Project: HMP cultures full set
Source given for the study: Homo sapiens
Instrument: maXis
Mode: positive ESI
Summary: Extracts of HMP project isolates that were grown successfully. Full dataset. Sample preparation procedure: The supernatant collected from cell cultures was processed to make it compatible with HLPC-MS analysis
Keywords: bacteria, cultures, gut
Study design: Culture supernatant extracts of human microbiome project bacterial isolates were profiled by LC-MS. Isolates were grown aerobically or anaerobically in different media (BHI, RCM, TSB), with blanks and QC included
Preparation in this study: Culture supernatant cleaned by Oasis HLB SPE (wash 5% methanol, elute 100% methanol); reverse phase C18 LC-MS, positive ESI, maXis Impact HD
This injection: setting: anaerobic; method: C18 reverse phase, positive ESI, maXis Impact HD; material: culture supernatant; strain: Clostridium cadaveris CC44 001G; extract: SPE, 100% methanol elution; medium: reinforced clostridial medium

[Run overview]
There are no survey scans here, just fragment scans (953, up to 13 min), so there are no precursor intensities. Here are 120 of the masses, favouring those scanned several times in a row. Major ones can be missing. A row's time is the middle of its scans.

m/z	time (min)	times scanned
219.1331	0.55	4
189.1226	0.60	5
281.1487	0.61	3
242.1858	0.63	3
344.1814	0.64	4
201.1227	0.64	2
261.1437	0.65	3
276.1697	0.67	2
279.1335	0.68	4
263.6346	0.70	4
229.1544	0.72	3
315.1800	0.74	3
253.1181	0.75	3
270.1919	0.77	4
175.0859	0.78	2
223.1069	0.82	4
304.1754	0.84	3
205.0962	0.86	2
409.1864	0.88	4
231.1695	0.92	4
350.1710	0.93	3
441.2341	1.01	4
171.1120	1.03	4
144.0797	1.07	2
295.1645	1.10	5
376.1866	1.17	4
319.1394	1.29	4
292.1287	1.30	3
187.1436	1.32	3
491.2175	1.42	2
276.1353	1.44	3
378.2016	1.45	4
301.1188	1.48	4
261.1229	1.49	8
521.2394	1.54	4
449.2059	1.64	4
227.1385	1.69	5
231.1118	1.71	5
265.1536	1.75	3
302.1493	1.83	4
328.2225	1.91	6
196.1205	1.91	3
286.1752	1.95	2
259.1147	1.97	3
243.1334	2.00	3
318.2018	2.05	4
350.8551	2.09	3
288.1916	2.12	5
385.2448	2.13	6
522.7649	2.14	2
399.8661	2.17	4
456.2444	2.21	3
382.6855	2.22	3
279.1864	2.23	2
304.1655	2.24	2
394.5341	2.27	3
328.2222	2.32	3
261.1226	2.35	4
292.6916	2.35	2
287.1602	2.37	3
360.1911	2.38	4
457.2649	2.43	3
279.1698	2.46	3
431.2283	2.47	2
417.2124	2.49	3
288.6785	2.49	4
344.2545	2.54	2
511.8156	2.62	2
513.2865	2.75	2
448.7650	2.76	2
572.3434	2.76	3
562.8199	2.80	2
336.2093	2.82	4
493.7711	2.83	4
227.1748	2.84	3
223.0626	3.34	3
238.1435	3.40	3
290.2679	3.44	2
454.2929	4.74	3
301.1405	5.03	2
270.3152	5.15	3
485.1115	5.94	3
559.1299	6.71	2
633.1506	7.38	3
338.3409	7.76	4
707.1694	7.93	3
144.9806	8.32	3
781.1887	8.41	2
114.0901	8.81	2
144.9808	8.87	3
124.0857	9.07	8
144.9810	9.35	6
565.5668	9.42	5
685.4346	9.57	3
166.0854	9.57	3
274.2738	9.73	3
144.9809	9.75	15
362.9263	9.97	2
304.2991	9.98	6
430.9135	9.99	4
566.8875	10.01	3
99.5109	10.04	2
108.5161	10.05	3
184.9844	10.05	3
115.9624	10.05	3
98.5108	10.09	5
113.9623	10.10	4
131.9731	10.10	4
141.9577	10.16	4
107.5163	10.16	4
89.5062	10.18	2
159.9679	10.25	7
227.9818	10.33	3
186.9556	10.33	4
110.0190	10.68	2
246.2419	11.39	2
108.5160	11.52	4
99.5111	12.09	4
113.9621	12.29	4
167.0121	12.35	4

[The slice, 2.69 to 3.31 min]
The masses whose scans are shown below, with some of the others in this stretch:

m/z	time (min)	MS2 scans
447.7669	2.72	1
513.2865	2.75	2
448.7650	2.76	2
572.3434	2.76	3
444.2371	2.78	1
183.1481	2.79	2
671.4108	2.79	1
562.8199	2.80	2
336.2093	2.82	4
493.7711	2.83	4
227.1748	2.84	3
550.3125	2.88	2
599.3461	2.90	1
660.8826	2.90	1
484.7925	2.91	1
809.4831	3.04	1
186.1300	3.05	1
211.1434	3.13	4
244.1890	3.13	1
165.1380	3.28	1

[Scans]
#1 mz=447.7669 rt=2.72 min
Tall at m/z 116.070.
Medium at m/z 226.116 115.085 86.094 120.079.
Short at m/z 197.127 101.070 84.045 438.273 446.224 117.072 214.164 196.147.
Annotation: Low-mass fragments fit 116.070 C5H10NO2+, 115.085 C5H11N2O+, 101.070 C4H9N2O+.

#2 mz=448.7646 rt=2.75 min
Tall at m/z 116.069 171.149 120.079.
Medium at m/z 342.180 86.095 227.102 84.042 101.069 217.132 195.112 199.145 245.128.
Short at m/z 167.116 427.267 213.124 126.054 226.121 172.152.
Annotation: Low-mass fragments fit 171.149 C9H19N2O+, 116.069 C5H10NO2+, 101.069 C4H9N2O+, 86.095 C5H12N+.

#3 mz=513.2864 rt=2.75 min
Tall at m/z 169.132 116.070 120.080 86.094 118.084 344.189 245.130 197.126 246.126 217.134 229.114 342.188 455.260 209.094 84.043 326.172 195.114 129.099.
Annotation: Low-mass fragments fit 120.080 C8H10N+, 118.084 C5H12NO2+, 116.070 C5H10NO2+.

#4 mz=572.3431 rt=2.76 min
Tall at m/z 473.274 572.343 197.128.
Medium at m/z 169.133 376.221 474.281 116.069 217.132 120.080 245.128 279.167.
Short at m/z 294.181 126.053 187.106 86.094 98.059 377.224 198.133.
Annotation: Tentatively CC(C)CC(NC(=O)C(Cc1ccccc1)NC(=O)C1CCCN1C(=O)C1CCCN1C(=O)C(N)C(C)C)C(=O)O or a related isomer (C30H45N5O6, [M+H]+). Estimated probability 0.54. Likely class: Polypeptides.
Peak formulas, by exact mass:
- m/z 572.343 precursor
- m/z 473.274 C25H37N4O5+ loss of C5H9NO
- m/z 376.221 C20H30N3O4+ loss of C10H16N2O2
- m/z 245.128 C14H17N2O2+
- m/z 217.132 C13H17N2O+
- m/z 197.128 C10H17N2O2+
- m/z 187.106 C8H15N2O3+
- m/z 169.133 C9H17N2O+
- m/z 126.053 C6H8NO2+
- m/z 120.080 C8H10N+
- m/z 116.069 C5H10NO2+
- m/z 98.059 C5H8NO+

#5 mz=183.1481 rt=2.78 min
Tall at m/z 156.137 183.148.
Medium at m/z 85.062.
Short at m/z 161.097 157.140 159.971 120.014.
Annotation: Likely formula C10H18N2O ([M+H]+, ion C10H19N2O+). This scan alone may not settle the call. Estimated probability 0.90.
Peak formulas, by exact mass:
- m/z 183.148 precursor
- m/z 156.137 C9H18NO+ loss of HCN

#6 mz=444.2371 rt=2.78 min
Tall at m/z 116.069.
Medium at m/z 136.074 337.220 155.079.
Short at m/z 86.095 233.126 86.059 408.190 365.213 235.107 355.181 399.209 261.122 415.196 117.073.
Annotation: Low-mass fragments fit 116.069 C5H10NO2+, 86.095 C5H12N+, 86.059 C4H8NO+.

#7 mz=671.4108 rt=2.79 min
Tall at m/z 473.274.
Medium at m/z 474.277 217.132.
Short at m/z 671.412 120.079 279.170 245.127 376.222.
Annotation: Tentatively CC(C)CC(NC(=O)C(Cc1ccccc1)NC(=O)C1CCCN1C(=O)C1CCCN1C(=O)C(NC(=O)C(N)C(C)C)C(C)C)C(=O)O or a related isomer (C35H54N6O7, [M+H]+). Estimated probability 0.58. Likely class: Polypeptides.
Peak formulas, by exact mass:
- m/z 671.412 precursor
- m/z 473.274 C25H37N4O5+ loss of C10H18N2O2
- m/z 279.170 C15H23N2O3+
- m/z 245.127 C14H17N2O2+
- m/z 217.132 C13H17N2O+
- m/z 120.079 C8H10N+

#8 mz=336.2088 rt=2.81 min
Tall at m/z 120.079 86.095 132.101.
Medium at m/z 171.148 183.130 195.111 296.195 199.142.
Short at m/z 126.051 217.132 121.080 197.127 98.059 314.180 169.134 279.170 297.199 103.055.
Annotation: Formula candidates: C19H31NO2P+ 0.60. Top candidate: [M+H]+ of C19H30NO2P. Low-mass fragments fit 86.095 C5H12N+.

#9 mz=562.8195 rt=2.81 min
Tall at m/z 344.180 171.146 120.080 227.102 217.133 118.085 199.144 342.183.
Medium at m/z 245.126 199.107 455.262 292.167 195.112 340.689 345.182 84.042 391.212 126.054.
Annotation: Low-mass fragments fit 120.080 C8H10N+, 118.085 C5H12NO2+.

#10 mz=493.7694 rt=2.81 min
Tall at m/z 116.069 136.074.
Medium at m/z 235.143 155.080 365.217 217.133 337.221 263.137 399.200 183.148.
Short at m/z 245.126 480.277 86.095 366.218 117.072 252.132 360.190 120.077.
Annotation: Low-mass fragments fit 116.069 C5H10NO2+, 86.095 C5H12N+.

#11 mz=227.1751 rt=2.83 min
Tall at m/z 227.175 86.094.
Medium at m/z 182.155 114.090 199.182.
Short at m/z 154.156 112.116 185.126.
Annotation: Ion formula C12H23N2O2+; adduct and structure open. This scan alone may not settle the call.

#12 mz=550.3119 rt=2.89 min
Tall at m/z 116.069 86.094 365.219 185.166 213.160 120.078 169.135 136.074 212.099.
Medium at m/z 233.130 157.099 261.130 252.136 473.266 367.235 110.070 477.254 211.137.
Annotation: Low-mass fragments fit 116.069 C5H10NO2+.

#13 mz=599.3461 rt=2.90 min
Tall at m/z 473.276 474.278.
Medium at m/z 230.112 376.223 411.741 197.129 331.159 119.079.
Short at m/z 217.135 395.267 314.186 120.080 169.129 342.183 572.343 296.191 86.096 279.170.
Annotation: Low-mass fragments fit 120.080 C8H10N+, 86.096 C5H12N+.

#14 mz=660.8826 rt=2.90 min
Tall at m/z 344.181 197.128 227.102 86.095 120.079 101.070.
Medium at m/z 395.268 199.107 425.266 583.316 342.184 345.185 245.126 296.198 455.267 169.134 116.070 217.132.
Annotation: Low-mass fragments fit 116.070 C5H10NO2+, 101.070 C4H9N2O+, 86.095 C5H12N+.

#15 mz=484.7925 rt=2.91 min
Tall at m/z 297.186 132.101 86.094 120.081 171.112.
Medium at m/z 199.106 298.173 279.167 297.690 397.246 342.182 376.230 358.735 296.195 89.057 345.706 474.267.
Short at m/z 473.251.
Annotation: Low-mass fragments fit 120.081 C8H10N+.

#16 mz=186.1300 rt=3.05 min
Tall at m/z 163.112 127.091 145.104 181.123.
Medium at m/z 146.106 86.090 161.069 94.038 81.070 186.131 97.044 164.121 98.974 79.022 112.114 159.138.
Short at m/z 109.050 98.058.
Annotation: Low-mass fragments fit 81.070 C6H9+.

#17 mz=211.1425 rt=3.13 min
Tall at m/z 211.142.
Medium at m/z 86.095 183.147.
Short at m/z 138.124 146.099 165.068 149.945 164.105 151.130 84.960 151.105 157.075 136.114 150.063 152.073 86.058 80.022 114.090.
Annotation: Ion formula C11H19N2O2+; adduct and structure open. This scan alone may not settle the call.

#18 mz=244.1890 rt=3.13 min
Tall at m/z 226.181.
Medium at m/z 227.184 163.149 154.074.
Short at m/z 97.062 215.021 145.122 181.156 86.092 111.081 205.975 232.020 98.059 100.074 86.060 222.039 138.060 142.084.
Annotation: Ion formula C13H26NO3+; adduct and structure open. This scan alone may not settle the call.

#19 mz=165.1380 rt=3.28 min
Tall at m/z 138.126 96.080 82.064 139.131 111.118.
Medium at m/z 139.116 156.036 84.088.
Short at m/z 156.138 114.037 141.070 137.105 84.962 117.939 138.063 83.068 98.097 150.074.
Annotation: Likely formula C10H16N2 ([M+H]+, ion C10H17N2+). This scan alone may not settle the call. Estimated probability 0.78.
Peak formulas, by exact mass:
- m/z 138.126 C9H16N+ loss of HCN
- m/z 96.080 C6H10N+ loss of C4H7N
- m/z 82.064 C5H8N+ loss of C5H9N

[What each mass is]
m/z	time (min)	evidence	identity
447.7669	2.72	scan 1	unknown
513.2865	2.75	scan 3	unknown
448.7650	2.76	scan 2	unknown
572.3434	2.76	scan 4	tentatively CC(C)CC(NC(=O)C(Cc1ccccc1)NC(=O)C1CCCN1C(=O)C1CCCN1C(=O)C(N)C(C)C)C(=O)O or an isomer, C30H45N5O6 [M+H]+
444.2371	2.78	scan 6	unknown
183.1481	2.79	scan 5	probably C10H18N2O [M+H]+
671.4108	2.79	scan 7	tentatively CC(C)CC(NC(=O)C(Cc1ccccc1)NC(=O)C1CCCN1C(=O)C1CCCN1C(=O)C(NC(=O)C(N)C(C)C)C(C)C)C(=O)O or an isomer, C35H54N6O7 [M+H]+
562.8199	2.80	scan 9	unknown
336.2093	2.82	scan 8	unknown
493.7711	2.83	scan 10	unknown
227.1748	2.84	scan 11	probably C12H23N2O2+
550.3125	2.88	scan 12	unknown
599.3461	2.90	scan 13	unknown
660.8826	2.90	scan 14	unknown
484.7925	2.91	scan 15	unknown
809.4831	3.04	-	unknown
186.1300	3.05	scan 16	unknown
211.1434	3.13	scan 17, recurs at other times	probably C11H19N2O2+ (perhaps background, or a peak's tail)
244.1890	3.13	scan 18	probably C13H26NO3+
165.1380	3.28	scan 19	probably C10H16N2 [M+H]+